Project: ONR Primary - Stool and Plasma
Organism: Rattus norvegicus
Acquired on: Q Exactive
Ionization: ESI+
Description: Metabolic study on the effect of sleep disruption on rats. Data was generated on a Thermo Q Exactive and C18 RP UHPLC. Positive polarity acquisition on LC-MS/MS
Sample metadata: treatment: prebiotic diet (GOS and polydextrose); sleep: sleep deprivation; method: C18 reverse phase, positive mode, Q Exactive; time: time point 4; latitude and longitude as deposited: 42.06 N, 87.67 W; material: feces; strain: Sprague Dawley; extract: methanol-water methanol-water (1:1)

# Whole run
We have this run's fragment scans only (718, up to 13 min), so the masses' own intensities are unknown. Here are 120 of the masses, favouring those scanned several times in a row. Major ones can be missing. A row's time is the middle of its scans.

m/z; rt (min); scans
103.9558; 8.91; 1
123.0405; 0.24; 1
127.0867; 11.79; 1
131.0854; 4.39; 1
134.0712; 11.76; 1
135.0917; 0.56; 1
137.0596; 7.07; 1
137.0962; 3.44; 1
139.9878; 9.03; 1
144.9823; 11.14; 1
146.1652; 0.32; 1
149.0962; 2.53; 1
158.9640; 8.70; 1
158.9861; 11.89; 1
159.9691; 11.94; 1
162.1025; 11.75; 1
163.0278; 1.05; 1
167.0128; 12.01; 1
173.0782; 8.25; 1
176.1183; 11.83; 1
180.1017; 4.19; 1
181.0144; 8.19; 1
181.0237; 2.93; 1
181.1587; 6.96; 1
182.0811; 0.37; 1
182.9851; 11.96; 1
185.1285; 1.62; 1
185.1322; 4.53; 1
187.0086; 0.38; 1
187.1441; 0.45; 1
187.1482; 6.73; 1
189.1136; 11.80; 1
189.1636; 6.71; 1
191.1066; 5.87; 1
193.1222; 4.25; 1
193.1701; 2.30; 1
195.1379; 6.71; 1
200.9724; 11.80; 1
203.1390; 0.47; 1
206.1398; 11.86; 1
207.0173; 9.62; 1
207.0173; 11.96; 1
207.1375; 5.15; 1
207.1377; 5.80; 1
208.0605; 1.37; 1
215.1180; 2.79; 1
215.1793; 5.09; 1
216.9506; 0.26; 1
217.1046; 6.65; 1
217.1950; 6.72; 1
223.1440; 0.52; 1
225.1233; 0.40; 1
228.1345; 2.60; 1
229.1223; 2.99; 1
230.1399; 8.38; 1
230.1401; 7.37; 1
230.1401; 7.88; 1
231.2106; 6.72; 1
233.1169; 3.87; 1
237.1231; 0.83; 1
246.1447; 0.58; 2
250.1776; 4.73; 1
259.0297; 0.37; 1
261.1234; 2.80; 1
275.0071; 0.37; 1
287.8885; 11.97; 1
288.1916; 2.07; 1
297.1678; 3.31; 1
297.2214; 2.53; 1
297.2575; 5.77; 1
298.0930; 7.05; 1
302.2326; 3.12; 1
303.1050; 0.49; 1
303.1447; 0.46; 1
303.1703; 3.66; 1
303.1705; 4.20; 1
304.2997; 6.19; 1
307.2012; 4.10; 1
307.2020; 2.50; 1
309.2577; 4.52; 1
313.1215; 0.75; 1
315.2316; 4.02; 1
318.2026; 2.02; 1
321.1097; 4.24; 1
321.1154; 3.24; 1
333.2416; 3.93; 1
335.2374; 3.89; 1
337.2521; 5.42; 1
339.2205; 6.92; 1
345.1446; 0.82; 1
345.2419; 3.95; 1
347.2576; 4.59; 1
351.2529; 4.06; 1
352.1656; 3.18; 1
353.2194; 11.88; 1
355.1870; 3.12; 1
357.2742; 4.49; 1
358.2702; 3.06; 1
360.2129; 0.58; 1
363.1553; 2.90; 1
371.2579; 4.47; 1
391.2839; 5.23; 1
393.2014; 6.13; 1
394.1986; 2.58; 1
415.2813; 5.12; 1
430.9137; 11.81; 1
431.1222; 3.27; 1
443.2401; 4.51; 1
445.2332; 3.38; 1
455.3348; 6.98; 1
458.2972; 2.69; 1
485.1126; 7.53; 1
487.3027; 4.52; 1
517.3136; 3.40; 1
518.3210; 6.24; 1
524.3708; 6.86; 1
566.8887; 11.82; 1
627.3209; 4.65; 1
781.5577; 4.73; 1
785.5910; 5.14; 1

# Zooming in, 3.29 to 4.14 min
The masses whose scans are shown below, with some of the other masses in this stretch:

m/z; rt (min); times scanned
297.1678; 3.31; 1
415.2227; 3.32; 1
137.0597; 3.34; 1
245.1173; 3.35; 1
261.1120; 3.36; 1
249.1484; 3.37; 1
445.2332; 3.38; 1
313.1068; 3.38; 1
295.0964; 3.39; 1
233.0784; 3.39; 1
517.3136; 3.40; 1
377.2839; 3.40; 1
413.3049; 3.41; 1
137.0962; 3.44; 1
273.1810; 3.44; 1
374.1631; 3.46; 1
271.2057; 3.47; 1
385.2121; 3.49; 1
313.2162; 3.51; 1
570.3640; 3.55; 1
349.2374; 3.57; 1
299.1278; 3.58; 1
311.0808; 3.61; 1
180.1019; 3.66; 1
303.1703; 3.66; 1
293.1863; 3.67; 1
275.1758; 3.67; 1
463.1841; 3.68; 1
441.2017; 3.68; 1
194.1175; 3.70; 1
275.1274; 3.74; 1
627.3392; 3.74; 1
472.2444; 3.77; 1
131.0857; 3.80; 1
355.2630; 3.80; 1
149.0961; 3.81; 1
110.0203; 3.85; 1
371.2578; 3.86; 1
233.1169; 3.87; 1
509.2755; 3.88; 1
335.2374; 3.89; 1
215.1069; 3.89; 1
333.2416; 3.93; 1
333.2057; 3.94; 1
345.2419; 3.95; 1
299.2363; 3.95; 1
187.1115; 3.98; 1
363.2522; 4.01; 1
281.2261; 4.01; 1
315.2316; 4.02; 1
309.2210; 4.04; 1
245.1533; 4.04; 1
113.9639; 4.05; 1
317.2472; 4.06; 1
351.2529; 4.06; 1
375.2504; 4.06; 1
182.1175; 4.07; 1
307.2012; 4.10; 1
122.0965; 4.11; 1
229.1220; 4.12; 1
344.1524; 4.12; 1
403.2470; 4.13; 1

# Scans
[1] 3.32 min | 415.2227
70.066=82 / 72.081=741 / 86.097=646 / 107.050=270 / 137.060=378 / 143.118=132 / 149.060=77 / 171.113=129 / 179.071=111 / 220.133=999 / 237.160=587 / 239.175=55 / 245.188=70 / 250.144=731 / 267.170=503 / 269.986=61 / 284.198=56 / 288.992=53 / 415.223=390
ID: C23H31N2O5+; most likely C23H30N2O5 as [M+H]+. No structure assigned. Confidence 0.98. Likely class: Phenols.
Chance of each structure for C23H30N2O5 [M+H]+:
  COc1cc(CCC(=O)NCCCCNC(=O)CCc2ccc(O)cc2)ccc1O (in silico), p=0.21
  other, p=0.79

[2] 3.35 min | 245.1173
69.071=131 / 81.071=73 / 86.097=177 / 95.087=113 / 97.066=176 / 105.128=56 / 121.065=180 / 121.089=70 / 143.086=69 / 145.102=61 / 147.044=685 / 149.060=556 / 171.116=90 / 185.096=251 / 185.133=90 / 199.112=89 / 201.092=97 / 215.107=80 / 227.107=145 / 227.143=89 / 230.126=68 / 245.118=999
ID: Precursor ion composition C15H17O3+; no structure assigned.

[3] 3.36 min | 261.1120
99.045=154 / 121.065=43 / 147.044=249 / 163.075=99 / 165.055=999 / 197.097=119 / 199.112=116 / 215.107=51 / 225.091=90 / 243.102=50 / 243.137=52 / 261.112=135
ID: Composition C15H17O4+; not identified further. Confidence 1.00.

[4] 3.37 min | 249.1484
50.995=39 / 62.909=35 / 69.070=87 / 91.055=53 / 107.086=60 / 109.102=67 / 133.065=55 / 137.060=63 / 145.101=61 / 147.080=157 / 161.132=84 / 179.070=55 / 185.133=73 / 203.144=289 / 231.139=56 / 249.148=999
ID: Fragment formulas: 203.144 C14H19O+, 147.080 C10H11O+. C15H21O3+; most likely C15H20O3 as [M+H]+. No structure assigned. Confidence 0.78.
Chance of each structure for C15H20O3 [M+H]+:
  7-ketoisodrimenin, CC1(C)CCCC2(C)C3=C(COC3=O)C(=O)CC12, p=0.04
  CC1(C)CCCC2(C)C3COC(=O)C3=CC(=O)C12 (in silico), p=0.04
  Quadrone, CC1(C)CC23C4COC(=O)C2CCC1C3CC4=O, p=0.04
  other, p=0.88

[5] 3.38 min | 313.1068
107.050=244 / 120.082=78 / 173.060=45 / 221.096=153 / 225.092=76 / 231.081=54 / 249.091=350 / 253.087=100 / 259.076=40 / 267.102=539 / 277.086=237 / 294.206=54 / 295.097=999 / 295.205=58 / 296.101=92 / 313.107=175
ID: C18H17O5+; most likely C18H16O5 as [M+H]+. No structure assigned. Confidence 0.86.

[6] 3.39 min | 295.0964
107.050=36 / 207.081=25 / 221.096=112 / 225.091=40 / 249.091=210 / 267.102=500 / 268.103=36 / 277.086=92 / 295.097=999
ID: Appears at about the same time as scan 5, and the two masses fit one molecule, C18H16O5, as [M+H]+ there and [M+H-H2O]+ here. So this ion is probably C18H15O4+.

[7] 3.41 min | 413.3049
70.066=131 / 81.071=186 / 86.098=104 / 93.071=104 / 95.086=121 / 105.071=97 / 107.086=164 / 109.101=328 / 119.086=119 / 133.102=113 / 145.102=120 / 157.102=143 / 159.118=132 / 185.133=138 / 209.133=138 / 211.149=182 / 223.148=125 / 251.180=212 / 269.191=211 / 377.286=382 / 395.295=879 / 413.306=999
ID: Level 4: C27H41O3+.

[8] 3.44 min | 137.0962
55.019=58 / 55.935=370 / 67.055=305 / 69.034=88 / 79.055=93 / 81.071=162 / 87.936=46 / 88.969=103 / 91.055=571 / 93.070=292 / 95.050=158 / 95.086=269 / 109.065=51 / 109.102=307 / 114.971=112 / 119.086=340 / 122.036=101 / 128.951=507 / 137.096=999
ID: Composition C9H13O+; not identified further. Confidence 1.00.

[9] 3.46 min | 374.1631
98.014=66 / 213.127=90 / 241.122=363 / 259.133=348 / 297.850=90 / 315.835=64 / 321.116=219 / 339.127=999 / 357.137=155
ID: C17H28NO6S+; most likely C17H24O6S as [M+NH4]+. No structure assigned. Confidence 0.95.

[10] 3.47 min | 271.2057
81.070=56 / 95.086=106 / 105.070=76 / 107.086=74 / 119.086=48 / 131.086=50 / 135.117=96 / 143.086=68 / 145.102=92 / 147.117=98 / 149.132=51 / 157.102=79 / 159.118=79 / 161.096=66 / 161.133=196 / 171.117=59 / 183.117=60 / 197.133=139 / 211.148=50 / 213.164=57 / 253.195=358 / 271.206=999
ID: Assigned product ions: 253.195 C19H25+, 197.133 C15H17+, 161.133 C12H17+, 95.086 C7H11+. Composition C19H27O+; not identified further. Confidence 1.00. Likely class: Steroids and steroid derivatives.

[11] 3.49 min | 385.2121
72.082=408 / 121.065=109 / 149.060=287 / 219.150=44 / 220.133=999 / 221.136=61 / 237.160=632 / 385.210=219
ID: Fragment formulas: 237.160 C13H21N2O2+, 220.133 C13H18NO2+, 149.060 C9H9O2+, 72.082 C4H10N+. Composition C22H29N2O4+; not identified further. Confidence 1.00.

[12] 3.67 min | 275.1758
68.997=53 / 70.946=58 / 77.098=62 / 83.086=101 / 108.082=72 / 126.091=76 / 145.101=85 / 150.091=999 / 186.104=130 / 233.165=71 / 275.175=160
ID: C16H23N2O2+; most likely C16H22N2O2 as [M+H]+. No structure assigned. Confidence 0.70.

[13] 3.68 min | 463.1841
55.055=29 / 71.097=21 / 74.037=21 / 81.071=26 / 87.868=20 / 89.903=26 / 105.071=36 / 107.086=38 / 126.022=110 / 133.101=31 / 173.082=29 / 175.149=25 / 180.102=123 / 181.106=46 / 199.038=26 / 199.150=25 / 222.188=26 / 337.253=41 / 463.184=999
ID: [M+Na]+ of C24H28N2O6; best candidate, uncertain: Diferuloyl putrescine, COc1cc(C=CC(=O)NCCCCNC(=O)C=Cc2ccc(O)c(OC)c2)ccc1O. Confidence 0.62. Likely class: Cinnamic acids and derivatives. This scan alone may not settle the call.
Chance of each structure for C24H28N2O6 [M+Na]+:
  Diferuloyl putrescine, COc1cc(C=CC(=O)NCCCCNC(=O)C=Cc2ccc(O)c(OC)c2)ccc1O, p=0.62
  COc1ccc(C=CC(=O)NCCCCNC(=O)C=Cc2ccc(OC)c(O)c2)cc1O, p=0.04
  other, p=0.34

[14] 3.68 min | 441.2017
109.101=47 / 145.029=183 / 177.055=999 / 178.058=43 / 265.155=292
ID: Comes out with scan 13, and the two masses fit one molecule, C24H28N2O6, as [M+Na]+ there and [M+H]+ here. [M+H]+ of C24H28N2O6: Diferuloyl putrescine, COc1cc(C=CC(=O)NCCCCNC(=O)C=Cc2ccc(O)c(OC)c2)ccc1O. Confidence 0.94. Likely class: Cinnamic acids and derivatives.
Chance of each structure for C24H28N2O6 [M+H]+:
  Diferuloyl putrescine, COc1cc(C=CC(=O)NCCCCNC(=O)C=Cc2ccc(O)c(OC)c2)ccc1O, p=0.94
  other, p=0.06

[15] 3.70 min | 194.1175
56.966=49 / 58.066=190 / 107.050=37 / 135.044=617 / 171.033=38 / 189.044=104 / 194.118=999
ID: Neutral losses: C3H9N to 135.044. [M]+ of C11H16NO2; best candidate, uncertain: (4-carboxyphenyl)methyl-trimethylazanium, C[N+](C)(C)Cc1ccc(C(=O)O)cc1. Confidence 0.55.
Chance of each structure for C11H16NO2 [M]+:
  (4-carboxyphenyl)methyl-trimethylazanium, C[N+](C)(C)Cc1ccc(C(=O)O)cc1, p=0.55
  (3-carboxyphenyl)methyl-trimethylazanium, C[N+](C)(C)Cc1cccc(C(=O)O)c1, p=0.06
  other, p=0.39

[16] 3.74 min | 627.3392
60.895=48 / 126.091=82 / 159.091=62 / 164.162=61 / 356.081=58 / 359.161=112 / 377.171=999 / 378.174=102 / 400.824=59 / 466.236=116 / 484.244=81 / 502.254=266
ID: Assigned product ions: 502.254 C26H36N3O7+, 377.171 C19H25N2O6+. Ion formula probably C33H47N4O8+. Confidence 0.63.

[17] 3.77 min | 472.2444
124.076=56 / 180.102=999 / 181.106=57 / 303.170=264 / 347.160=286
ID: Ion formula probably C25H34N3O6+. Another ion of the same compound would help confirm this. Confidence 0.58.

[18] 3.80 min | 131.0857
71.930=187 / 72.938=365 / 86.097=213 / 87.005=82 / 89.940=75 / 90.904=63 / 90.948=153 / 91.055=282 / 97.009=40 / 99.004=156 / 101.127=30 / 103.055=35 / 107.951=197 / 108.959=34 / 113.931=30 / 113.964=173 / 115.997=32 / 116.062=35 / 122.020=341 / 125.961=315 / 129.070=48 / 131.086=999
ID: Small ions: 129.070 C10H9+, 103.055 C8H7+, 91.055 C7H7+. Possible markers: 91.055 (benzyl or tropylium).

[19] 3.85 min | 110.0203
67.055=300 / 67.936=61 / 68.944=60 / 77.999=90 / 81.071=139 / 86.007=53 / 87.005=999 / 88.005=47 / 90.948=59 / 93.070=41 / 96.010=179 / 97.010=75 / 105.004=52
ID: Likely inorganic or metal-containing ion. This scan alone may not settle the call. Confidence 0.90.

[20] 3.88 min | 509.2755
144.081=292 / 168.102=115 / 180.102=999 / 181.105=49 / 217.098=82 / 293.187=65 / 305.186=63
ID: Small ions: 144.081 C10H10N+. Ranked ion formulas (unconfirmed): C28H37N4O5+, score 0.20.

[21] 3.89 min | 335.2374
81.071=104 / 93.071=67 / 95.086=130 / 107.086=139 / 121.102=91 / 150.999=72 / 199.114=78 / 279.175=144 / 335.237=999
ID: Neutral losses: C4H8 to 279.175. Composition C24H31O+; not identified further. This scan alone may not settle the call. Confidence 0.93.
Chance of each structure for C24H34O3 [M+H-2H2O]+:
  3-Oxo-5beta-chola-7,11-dien-24-oic Acid, CC(CCC(=O)O)C1CCC2C3=CCC4CC(=O)CCC4(C)C3C=CC21C, p=0.05
  CC12CCC(O)CC1=CC(O)C1C2CCC2(C)C(C3=CCCC3)C(=O)CC12, p=0.05
  other, p=0.90

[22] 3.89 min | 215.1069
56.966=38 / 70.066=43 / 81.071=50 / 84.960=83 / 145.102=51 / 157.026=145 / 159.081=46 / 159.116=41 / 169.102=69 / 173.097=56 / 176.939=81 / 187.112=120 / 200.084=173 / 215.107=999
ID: Neutral losses: CO to 187.112, C2H2O to 173.097, CH2O2 to 169.102. Small ions: 169.102 C13H13+, 145.102 C11H13+.

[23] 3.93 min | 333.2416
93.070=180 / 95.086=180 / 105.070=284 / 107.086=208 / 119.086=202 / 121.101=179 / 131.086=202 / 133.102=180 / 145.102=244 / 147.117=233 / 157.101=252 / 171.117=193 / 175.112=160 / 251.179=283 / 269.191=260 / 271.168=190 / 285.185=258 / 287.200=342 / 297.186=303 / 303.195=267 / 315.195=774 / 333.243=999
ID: Neutral losses: C2H6O to 287.200. Composition C21H33O3+; not identified further. This scan alone may not settle the call. Confidence 0.93.

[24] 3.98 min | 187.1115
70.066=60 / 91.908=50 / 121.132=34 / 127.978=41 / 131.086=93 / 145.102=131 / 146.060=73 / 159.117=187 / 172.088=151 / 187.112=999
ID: Neutral losses: CO to 159.117, C2H2O to 145.102. Small ions: 159.117 C12H15+, 145.102 C11H13+, 131.086 C10H11+.

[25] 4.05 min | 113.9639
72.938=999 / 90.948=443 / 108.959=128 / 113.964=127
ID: Reads as iron adduct ion (FeC2H4NO+). Confidence 0.97.

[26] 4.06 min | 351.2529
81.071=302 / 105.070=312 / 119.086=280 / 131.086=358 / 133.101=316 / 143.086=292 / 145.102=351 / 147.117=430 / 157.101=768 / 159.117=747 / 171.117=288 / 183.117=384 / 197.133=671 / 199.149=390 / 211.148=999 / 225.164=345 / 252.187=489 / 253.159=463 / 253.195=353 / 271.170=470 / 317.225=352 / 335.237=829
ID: Ion formula probably C21H35O4+. Confidence 0.63.

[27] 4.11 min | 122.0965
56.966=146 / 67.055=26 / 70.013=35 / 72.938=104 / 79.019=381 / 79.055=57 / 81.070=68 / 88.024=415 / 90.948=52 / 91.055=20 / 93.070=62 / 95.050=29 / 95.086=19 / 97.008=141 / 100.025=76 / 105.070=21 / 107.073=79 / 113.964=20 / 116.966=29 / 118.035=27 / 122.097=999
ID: Assigned product ions: 93.070 C7H9+, 81.070 C6H9+, 79.055 C6H7+. C8H12N+; most likely C8H11N as [M+H]+. No structure assigned.

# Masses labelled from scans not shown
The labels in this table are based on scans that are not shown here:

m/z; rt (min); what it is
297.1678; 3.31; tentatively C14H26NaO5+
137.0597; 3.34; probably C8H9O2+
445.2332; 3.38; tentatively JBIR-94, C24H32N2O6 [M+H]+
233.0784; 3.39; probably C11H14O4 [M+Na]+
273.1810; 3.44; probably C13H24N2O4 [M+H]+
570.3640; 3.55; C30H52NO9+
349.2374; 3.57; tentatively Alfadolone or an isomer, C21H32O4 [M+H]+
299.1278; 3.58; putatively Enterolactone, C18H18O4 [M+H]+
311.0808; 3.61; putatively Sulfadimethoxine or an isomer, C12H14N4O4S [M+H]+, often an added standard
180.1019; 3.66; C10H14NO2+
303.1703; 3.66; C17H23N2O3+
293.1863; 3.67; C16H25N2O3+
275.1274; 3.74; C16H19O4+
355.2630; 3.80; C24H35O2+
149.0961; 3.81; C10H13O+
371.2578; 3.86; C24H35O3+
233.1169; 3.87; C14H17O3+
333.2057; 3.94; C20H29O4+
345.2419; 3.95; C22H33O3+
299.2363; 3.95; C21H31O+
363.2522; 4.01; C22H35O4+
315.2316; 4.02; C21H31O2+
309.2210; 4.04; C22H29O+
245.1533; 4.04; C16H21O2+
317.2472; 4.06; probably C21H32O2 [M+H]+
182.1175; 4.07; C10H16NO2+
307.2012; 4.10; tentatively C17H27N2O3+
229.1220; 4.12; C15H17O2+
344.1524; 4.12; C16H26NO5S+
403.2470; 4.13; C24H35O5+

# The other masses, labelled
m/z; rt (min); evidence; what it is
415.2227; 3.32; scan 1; probably C23H30N2O5 [M+H]+
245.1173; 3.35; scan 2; C15H17O3+
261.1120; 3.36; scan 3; C15H17O4+
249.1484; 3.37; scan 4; probably C15H20O3 [M+H]+
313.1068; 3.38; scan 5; probably C18H16O5 [M+H]+
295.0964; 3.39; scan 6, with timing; probably [M+H-H2O]+ of the molecule that gives 313.1068 (C18H16O5)
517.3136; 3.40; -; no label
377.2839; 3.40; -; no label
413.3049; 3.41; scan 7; C27H41O3+
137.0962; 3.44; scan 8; C9H13O+
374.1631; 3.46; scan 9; probably C17H24O6S [M+NH4]+
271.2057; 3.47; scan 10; C19H27O+
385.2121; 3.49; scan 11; C22H29N2O4+
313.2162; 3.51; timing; probably [M+H-2H2O]+ of the molecule that gives 349.2374 (tentatively Alfadolone or an isomer)
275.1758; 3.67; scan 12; probably C16H22N2O2 [M+H]+
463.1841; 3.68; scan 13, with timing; probably [M+Na]+ of the molecule that gives 441.2017 (Diferuloyl putrescine)
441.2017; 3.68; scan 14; Diferuloyl putrescine, C24H28N2O6 [M+H]+
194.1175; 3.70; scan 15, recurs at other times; tentatively (4-carboxyphenyl)methyl-trimethylazanium, C11H16NO2 [M]+, usually a lab contaminant (perhaps background, or a peak's tail)
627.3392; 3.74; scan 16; tentatively C33H47N4O8+
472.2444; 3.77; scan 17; tentatively C25H34N3O6+
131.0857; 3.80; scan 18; no label
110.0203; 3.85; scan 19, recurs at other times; probably an inorganic or metal-containing ion (perhaps background, or a peak's tail)
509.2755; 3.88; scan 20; no label
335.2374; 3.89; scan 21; probably C24H31O+
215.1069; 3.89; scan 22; no label
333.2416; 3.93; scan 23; probably C21H33O3+
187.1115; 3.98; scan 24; no label
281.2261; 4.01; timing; probably [M+H-2H2O]+ of the molecule that gives 317.2472 (C21H32O2)
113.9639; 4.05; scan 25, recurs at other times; probably an iron adduct ion (perhaps background, or a peak's tail)
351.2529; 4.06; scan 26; tentatively C21H35O4+
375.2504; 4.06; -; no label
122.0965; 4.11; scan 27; probably C8H11N [M+H]+

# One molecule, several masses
- At 3.38 min, 2 masses probably come from one molecule, C18H16O5: 313.1068 [M+H]+ and 295.0964 [M+H-H2O]+.
- At 3.57 min, 2 masses probably come from one molecule, tentatively Alfadolone or an isomer (C21H32O4): 349.2374 [M+H]+ and 313.2162 [M+H-2H2O]+.
- At 3.68 min, 2 masses probably come from one molecule, Diferuloyl putrescine (C24H28N2O6): 441.2017 [M+H]+ and 463.1841 [M+Na]+.
- At 4.06 min, 2 masses probably come from one molecule, C21H32O2: 317.2472 [M+H]+ and 281.2261 [M+H-2H2O]+.